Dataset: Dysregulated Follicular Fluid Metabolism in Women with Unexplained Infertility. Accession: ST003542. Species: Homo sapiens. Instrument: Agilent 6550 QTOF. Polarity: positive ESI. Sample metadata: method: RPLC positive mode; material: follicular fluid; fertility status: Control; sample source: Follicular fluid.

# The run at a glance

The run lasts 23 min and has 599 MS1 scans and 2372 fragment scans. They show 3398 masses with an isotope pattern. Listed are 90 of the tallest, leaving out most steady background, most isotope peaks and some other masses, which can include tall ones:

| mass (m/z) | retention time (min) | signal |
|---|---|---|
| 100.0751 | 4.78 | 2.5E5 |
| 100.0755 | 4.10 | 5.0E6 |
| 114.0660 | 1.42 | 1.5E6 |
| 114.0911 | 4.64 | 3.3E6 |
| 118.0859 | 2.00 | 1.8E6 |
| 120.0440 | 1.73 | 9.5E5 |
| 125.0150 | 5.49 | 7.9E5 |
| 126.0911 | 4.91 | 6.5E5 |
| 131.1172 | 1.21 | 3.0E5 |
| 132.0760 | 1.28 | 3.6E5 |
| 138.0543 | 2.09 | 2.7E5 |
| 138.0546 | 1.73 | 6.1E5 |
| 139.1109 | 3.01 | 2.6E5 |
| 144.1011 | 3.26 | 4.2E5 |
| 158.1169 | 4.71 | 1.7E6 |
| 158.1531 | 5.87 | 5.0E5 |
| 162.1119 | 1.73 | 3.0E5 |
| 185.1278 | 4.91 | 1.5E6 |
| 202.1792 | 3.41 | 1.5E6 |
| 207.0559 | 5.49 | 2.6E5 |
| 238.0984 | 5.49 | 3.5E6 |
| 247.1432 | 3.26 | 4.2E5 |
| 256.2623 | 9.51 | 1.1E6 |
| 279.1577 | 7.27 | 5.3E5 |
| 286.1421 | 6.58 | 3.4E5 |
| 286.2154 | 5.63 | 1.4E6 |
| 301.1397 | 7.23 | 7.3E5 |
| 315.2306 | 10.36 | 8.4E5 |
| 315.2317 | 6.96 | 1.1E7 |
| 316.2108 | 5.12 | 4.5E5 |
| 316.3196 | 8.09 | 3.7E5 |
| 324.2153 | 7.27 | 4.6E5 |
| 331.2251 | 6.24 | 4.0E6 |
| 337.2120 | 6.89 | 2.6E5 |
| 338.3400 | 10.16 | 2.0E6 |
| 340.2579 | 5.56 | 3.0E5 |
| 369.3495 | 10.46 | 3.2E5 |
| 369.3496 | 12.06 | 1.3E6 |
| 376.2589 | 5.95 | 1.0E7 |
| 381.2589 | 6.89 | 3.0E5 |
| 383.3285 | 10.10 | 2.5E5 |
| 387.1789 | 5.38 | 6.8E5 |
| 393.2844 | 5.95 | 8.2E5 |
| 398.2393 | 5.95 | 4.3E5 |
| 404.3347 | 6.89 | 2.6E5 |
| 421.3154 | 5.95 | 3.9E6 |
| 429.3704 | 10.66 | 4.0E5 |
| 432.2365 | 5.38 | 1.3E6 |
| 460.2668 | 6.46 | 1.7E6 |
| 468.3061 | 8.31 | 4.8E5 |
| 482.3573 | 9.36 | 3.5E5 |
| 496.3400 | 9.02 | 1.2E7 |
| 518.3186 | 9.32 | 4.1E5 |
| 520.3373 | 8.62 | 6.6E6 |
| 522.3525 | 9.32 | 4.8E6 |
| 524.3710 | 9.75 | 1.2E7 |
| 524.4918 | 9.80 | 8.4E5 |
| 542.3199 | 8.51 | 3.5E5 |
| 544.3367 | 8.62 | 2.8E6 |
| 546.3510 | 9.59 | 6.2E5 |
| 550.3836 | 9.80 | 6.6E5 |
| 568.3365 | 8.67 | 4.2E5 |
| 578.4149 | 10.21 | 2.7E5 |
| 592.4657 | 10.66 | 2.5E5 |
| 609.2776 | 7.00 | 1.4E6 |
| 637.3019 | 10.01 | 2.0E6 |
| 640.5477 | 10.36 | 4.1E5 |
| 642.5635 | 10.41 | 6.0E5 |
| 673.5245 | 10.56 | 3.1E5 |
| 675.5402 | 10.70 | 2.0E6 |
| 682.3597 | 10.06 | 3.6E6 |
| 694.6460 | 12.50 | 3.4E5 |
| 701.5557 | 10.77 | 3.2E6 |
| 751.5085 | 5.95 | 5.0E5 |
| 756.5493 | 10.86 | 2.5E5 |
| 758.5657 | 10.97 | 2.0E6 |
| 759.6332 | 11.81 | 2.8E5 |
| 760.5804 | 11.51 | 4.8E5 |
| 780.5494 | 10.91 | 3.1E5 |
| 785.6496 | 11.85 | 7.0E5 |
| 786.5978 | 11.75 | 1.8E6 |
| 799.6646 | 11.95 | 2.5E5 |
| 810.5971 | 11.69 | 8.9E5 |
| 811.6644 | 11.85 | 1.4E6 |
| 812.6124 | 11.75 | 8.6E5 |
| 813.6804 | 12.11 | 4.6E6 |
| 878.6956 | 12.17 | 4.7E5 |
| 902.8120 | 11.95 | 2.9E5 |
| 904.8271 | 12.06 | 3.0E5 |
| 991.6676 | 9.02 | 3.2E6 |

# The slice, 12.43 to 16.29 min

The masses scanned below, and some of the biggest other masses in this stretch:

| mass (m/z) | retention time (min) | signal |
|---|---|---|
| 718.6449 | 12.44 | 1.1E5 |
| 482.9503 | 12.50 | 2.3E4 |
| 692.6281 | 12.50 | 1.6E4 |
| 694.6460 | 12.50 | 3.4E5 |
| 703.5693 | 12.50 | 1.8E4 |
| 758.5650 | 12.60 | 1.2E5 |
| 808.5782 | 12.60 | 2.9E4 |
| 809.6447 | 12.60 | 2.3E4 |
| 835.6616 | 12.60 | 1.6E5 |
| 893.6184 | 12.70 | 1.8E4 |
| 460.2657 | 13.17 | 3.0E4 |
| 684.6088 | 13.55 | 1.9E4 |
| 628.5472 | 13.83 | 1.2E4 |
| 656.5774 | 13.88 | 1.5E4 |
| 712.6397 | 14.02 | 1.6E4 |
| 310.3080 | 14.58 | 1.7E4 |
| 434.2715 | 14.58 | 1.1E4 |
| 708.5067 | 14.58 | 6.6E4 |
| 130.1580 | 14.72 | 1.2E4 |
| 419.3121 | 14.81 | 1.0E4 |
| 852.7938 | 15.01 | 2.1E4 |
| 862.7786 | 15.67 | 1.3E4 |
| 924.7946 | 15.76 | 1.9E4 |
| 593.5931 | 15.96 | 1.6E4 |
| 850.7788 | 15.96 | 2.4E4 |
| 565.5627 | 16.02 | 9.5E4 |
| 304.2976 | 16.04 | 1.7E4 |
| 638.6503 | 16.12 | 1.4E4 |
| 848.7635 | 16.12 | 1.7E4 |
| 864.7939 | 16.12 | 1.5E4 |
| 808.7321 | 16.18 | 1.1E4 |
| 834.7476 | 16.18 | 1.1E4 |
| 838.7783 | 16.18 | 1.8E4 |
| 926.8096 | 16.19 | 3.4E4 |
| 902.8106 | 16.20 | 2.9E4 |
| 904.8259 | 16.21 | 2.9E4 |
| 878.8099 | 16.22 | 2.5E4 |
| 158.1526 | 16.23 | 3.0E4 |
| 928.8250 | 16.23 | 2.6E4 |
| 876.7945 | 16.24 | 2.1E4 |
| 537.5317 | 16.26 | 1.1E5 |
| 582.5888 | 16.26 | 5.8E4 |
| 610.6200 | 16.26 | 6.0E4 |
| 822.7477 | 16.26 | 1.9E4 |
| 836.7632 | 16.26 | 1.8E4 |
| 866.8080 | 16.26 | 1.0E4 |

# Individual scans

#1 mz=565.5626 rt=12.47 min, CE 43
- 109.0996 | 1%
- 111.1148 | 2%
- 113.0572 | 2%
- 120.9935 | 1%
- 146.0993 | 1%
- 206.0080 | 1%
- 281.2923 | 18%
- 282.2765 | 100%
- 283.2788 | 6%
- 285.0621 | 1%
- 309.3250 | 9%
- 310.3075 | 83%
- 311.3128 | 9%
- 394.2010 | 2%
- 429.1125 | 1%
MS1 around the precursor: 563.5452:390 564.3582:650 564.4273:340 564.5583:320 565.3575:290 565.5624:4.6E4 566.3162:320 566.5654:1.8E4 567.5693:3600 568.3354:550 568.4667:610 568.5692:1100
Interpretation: [M+H]+ of C36H72N2O2; probably N-[2-(hexadecanoylamino)ethyl]octadecanamide, CCCCCCCCCCCCCCCCCC(=O)NCCNC(=O)CCCCCCCCCCCCCCC or a near isomer. Likely class: Fatty Acyls.
Assigned peaks:
281.2923: C18H37N2+
282.2765: C18H36NO+
309.3250: C20H41N2+
310.3075: C20H40NO+

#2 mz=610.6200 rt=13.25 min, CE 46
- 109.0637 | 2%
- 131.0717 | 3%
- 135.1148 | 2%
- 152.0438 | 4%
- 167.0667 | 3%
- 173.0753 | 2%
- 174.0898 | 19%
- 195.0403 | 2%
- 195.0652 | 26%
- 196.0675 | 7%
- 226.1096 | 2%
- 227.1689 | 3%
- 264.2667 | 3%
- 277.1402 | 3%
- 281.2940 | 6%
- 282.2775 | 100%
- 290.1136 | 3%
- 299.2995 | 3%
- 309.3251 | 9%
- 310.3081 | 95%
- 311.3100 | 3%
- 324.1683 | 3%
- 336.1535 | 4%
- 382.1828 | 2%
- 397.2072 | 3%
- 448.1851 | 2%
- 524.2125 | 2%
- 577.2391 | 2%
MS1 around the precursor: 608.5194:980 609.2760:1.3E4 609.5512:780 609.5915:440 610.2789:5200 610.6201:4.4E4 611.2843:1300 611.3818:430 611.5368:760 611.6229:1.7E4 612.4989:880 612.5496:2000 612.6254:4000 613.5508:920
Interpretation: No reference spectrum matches. Ranked ion formulas (unconfirmed): C38H80N3O2+ 0.51. The first would be C38H79N3O2 as [M+H]+. Under C38H80N3O2+: fragment formulas: 310.3081 C20H40NO+, 309.3251 C20H41N2+, 282.2775 C18H36NO+, 281.2940 C18H37N2+.

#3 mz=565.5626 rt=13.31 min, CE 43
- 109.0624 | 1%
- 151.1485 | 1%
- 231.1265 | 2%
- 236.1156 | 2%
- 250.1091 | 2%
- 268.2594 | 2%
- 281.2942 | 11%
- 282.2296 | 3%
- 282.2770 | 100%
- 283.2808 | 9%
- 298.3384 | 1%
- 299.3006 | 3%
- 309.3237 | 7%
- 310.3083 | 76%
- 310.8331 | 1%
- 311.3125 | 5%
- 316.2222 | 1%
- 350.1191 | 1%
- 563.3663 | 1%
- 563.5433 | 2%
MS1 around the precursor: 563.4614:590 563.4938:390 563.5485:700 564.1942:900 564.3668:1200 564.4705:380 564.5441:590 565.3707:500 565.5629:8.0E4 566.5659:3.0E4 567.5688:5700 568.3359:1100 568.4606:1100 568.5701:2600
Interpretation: [M+H]+ of C36H72N2O2; probably N-[2-(hexadecanoylamino)ethyl]octadecanamide, CCCCCCCCCCCCCCCCCC(=O)NCCNC(=O)CCCCCCCCCCCCCCC or a near isomer. Likely class: Fatty Acyls.
Assigned peaks:
281.2942: C18H37N2+
282.2770: C18H36NO+
309.3237: C20H41N2+
310.3083: C20H40NO+

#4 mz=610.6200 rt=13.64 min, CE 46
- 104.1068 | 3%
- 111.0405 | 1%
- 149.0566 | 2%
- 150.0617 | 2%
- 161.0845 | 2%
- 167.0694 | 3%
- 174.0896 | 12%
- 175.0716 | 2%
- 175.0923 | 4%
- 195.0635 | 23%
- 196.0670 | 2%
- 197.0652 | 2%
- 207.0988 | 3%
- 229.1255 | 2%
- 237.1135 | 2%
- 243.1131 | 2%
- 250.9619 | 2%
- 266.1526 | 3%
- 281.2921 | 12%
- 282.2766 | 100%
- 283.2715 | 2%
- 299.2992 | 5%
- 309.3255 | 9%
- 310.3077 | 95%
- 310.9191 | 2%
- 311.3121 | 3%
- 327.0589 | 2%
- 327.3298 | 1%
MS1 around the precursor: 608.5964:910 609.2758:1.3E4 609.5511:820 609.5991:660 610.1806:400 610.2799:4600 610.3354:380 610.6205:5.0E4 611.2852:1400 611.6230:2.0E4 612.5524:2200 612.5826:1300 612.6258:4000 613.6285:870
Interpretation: Ion formula probably C38H80N3O2+. This ion alone may not settle the call.
Assigned peaks:
281.2921: C18H37N2+
282.2766: C18H36NO+
309.3255: C20H41N2+
310.3077: C20H40NO+

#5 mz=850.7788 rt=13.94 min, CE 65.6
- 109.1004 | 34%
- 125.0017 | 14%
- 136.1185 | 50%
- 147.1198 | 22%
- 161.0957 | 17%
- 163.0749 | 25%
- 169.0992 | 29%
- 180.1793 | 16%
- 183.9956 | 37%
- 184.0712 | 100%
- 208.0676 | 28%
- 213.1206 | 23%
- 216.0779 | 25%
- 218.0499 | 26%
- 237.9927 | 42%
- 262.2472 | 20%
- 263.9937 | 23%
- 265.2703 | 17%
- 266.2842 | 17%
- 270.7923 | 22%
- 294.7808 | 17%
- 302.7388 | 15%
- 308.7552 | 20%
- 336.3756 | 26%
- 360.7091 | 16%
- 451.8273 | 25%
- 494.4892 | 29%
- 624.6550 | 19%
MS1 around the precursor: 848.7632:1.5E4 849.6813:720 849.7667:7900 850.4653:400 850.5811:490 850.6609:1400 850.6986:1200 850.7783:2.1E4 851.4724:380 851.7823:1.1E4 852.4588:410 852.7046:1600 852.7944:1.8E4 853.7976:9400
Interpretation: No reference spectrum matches. Formula: undetermined. Fragments with one fitting formula: 169.0992 C13H13+, 109.1004 C8H13+.

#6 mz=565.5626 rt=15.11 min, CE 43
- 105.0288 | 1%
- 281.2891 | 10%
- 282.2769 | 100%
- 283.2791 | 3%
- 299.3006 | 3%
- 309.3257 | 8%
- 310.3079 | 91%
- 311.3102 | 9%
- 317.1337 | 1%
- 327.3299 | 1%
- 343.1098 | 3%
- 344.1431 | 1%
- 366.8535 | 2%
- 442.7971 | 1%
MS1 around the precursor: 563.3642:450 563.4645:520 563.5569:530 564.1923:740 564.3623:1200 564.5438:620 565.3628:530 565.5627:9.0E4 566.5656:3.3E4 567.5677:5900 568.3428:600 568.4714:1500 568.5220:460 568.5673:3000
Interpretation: [M+H]+ of C36H72N2O2; probably N-[2-(hexadecanoylamino)ethyl]octadecanamide, CCCCCCCCCCCCCCCCCC(=O)NCCNC(=O)CCCCCCCCCCCCCCC or a near isomer. Likely class: Fatty Acyls.
Assigned peaks:
282.2769: C18H36NO+
309.3257: C20H41N2+
310.3079: C20H40NO+

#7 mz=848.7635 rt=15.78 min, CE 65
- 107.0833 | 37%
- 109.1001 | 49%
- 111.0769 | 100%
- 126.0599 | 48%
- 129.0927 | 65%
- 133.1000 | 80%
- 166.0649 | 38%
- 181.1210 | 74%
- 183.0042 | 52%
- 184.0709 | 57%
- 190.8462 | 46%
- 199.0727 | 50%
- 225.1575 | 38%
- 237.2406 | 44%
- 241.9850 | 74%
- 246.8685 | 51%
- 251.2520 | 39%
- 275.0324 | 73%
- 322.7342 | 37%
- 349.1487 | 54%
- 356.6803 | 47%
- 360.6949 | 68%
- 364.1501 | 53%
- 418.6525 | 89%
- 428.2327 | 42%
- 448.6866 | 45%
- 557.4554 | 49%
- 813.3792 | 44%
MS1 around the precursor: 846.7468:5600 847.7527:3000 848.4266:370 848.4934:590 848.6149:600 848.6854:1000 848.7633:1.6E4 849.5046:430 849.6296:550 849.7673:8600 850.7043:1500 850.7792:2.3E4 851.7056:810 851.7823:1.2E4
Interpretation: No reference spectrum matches. Formula: undetermined. Fragments with one fitting formula: 166.0649 C12H8N+, 133.1000 C10H13+, 109.1001 C8H13+.

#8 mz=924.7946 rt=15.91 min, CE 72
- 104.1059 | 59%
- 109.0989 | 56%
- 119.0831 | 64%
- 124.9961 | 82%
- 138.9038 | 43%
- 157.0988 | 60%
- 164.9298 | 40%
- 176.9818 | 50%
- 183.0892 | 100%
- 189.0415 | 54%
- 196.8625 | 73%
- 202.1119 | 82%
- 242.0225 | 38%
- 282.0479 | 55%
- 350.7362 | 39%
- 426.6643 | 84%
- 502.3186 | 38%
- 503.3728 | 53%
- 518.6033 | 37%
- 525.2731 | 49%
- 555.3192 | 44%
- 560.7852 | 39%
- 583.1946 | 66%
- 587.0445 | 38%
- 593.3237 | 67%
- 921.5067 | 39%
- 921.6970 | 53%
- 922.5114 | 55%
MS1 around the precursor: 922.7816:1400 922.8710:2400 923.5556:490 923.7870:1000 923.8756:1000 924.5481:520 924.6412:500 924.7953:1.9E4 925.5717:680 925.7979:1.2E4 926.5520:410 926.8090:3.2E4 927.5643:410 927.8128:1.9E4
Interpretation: Ion formula probably C59H106NO6+. A better scan would help confirm this. Some main peaks are unassigned, so the spectrum may be mixed.

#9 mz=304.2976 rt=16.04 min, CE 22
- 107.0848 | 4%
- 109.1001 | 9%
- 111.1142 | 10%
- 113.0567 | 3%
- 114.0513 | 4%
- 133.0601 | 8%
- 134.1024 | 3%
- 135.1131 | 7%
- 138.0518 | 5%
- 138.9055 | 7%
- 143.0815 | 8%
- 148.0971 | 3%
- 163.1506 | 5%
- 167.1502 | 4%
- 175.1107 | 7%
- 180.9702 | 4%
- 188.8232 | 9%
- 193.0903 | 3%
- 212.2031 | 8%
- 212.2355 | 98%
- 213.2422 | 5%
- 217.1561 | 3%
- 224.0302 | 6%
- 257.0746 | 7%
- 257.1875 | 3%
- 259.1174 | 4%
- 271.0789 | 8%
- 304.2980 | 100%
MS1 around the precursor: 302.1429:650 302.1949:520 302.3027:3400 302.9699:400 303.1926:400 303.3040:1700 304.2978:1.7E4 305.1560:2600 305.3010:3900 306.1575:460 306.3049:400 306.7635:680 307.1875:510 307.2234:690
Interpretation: [M]+ of C21H38N; a weak lead is Benzododecinium, CCCCCCCCCCCC[N+](C)(C)Cc1ccccc1 or something close to it. Likely class: Benzene and substituted derivatives.
Assigned peaks:
107.0848: C8H11+ loss of C13H27N
109.1001: C8H13+ loss of C13H25N
212.2355: C14H30N+ loss of C7H8
304.2980: precursor

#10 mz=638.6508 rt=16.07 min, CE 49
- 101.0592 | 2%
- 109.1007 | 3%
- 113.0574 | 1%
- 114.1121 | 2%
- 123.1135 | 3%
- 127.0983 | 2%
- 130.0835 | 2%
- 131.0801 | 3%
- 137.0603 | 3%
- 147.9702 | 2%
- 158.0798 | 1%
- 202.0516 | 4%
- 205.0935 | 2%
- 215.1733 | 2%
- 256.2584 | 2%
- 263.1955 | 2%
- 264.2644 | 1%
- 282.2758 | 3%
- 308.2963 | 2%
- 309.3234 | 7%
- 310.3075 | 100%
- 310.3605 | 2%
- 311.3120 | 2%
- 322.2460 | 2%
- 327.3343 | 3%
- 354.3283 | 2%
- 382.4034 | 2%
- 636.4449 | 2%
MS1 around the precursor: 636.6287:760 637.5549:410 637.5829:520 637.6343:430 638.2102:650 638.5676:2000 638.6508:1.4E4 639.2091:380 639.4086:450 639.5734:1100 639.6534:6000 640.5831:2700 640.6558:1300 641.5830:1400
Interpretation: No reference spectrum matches. Ranked ion formulas (unconfirmed): C40H84N3O2+ 0.14.

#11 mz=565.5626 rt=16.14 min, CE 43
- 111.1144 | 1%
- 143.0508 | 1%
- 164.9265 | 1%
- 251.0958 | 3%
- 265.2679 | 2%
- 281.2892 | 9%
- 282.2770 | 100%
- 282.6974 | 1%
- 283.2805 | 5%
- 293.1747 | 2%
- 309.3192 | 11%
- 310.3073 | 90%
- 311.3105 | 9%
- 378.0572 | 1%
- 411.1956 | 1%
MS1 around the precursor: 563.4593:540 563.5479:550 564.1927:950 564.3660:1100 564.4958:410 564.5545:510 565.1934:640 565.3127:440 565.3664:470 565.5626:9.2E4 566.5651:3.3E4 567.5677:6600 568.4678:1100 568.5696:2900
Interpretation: Ion formula probably C36H73N2O2+. This spectrum alone may not be enough to confirm it.
Assigned peaks:
282.2770: C18H36NO+
310.3073: C20H40NO+
Chance of each structure for C36H72N2O2 [M+H]+:
N-[2-(hexadecanoylamino)ethyl]octadecanamide, CCCCCCCCCCCCCCCCCC(=O)NCCNC(=O)CCCCCCCCCCCCCCC 11%
CCCCCCCCCCCCCCCC(=O)NCCN(CC)C(=O)CCCCCCCCCCCCCCC (in silico) 5%
other 84%

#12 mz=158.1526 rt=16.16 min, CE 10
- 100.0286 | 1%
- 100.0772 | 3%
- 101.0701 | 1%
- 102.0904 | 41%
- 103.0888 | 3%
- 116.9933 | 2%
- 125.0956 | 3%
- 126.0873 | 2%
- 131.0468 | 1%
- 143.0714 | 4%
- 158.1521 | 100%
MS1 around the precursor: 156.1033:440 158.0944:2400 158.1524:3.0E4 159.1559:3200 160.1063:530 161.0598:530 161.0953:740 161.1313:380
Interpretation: C9H20NO+; most likely C9H19NO as [M+H]+. No structure assigned. A better scan would help confirm this.
Assigned peaks:
102.0904: C5H12NO+ loss of C4H8
158.1521: precursor

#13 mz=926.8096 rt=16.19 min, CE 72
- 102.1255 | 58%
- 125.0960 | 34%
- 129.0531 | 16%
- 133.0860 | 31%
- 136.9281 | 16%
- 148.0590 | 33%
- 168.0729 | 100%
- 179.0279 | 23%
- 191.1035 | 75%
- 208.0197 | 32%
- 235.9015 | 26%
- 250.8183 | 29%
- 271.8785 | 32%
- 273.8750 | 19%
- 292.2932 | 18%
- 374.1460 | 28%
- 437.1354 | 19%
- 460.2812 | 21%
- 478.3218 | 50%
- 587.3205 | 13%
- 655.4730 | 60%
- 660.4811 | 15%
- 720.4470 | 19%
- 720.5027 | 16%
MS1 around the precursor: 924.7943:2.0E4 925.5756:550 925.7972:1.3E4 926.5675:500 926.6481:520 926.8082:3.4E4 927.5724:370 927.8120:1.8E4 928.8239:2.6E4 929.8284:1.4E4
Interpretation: Ion formula probably C59H108NO6+. A better scan would help confirm this. Some main peaks are unassigned, so the spectrum may be mixed.

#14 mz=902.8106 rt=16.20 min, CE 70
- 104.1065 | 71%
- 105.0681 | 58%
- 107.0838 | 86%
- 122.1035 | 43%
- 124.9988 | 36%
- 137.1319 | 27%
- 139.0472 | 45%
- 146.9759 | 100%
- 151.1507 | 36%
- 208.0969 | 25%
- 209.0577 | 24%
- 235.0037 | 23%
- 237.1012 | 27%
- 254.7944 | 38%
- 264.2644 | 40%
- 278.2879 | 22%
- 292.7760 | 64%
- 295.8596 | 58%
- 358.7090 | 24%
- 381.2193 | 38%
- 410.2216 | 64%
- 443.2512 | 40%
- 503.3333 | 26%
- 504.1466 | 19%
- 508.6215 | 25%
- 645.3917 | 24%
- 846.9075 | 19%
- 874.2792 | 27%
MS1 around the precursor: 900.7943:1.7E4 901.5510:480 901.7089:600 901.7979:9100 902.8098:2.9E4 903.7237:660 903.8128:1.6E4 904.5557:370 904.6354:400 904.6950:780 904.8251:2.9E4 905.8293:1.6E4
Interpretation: Composition C57H108NO6+; not identified further. A better scan would help confirm this. Some main peaks are unassigned, so the spectrum may be mixed.

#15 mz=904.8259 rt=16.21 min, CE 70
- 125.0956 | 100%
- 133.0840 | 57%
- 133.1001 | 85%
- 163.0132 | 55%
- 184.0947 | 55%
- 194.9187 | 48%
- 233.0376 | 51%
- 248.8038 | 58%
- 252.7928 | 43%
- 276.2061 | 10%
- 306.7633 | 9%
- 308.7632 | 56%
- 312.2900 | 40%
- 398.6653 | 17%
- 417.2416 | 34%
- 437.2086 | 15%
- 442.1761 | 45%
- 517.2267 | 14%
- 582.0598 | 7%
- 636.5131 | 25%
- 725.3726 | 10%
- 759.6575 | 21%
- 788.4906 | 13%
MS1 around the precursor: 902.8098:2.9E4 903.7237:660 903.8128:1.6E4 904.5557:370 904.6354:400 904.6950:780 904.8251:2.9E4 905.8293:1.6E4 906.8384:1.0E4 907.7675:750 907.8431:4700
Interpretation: Ion formula probably C57H110NO6+.

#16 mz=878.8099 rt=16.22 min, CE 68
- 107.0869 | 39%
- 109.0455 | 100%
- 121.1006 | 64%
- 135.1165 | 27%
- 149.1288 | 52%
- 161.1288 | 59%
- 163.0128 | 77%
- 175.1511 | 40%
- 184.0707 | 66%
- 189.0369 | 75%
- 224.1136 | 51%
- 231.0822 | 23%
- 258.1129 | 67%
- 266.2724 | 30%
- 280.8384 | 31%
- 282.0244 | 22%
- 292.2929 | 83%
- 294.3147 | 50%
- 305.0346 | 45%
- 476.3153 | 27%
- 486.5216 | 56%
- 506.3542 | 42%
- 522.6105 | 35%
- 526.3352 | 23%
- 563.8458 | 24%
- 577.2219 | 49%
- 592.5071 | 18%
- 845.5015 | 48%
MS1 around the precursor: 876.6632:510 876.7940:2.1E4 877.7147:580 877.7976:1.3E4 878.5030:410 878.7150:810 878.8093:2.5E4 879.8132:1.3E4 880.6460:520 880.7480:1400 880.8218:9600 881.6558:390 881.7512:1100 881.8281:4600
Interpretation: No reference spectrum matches. Formula: undetermined. Fragments with one fitting formula: 135.1165 C10H15+, 121.1006 C9H13+.

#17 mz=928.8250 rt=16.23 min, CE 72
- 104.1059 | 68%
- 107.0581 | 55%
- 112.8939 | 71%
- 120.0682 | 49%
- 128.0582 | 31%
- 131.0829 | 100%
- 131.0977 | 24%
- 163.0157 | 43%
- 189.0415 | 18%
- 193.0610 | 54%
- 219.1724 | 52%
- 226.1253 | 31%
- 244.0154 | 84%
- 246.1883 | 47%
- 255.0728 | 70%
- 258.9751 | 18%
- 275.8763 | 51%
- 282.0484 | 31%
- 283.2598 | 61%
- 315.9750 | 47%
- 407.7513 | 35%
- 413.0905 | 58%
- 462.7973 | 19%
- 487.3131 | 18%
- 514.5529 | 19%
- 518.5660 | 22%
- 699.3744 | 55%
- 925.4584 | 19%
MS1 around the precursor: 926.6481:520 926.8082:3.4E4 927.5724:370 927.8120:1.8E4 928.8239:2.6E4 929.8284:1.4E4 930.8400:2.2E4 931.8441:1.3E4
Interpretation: Composition C59H110NO6+; not identified further. A better scan would help confirm this. Some main peaks are unassigned, so the spectrum may be mixed.

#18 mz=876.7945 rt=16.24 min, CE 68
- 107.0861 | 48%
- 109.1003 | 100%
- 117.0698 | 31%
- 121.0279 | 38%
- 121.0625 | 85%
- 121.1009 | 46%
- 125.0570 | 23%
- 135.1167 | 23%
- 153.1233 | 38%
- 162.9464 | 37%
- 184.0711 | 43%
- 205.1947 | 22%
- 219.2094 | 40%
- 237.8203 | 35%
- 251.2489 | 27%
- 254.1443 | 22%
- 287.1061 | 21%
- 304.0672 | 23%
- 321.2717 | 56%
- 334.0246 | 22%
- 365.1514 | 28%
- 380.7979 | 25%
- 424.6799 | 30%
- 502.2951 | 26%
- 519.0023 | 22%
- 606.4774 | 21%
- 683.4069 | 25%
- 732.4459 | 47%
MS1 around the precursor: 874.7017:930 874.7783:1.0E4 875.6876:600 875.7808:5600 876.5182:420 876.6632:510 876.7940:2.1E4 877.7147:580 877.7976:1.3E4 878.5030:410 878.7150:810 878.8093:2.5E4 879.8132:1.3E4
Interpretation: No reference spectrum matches. Formula: undetermined. Fragments with one fitting formula: 135.1167 C10H15+, 121.1009 C9H13+, 117.0698 C9H9+, 109.1003 C8H13+.

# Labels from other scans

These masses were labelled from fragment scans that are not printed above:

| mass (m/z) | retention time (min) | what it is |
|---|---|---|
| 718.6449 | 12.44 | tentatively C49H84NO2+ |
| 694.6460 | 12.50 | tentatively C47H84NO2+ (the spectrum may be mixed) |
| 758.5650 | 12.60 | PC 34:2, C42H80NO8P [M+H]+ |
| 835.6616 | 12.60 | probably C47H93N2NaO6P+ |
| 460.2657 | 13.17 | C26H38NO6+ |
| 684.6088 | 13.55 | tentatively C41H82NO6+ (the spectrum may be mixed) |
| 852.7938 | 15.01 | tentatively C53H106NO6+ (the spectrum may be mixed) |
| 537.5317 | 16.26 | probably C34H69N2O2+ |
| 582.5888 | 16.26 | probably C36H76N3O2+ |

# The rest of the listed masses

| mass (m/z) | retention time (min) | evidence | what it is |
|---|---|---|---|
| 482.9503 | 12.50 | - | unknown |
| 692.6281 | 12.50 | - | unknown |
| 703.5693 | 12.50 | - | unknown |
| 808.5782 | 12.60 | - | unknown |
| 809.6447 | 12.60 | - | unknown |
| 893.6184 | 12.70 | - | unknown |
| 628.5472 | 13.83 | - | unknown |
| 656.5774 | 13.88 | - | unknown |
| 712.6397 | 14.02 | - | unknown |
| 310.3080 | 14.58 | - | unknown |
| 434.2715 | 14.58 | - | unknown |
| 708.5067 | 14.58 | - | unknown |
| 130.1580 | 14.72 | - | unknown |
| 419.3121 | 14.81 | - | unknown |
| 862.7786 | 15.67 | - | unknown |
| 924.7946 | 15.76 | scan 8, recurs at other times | tentatively C59H106NO6+ (the spectrum may be mixed) (perhaps background, or a peak's tail) |
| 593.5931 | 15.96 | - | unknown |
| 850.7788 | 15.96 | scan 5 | unknown |
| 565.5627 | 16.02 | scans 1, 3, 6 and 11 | likely N-[2-(hexadecanoylamino)ethyl]octadecanamide or an isomer, C36H72N2O2 [M+H]+, usually a lab contaminant |
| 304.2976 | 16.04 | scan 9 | tentatively Benzododecinium or an isomer, C21H38N [M]+, usually a lab contaminant |
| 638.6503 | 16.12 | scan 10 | unknown |
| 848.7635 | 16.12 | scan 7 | unknown |
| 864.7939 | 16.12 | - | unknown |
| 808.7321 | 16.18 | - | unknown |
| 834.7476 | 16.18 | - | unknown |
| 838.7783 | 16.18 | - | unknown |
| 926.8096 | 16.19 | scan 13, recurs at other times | tentatively C59H108NO6+ (the spectrum may be mixed) (perhaps background, or a peak's tail) |
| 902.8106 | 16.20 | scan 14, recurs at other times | probably C57H108NO6+ (the spectrum may be mixed) (perhaps background, or a peak's tail) |
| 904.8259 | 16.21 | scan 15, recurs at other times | tentatively C57H110NO6+ (perhaps background, or a peak's tail) |
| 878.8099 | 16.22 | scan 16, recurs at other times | unknown (perhaps background, or a peak's tail) |
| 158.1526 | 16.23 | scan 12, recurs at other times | probably C9H19NO [M+H]+ (perhaps background, or a peak's tail) |
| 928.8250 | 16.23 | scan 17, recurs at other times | probably C59H110NO6+ (the spectrum may be mixed) (perhaps background, or a peak's tail) |
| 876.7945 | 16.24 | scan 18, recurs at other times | unknown (perhaps background, or a peak's tail) |
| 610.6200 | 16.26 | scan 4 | tentatively C38H80N3O2+ |
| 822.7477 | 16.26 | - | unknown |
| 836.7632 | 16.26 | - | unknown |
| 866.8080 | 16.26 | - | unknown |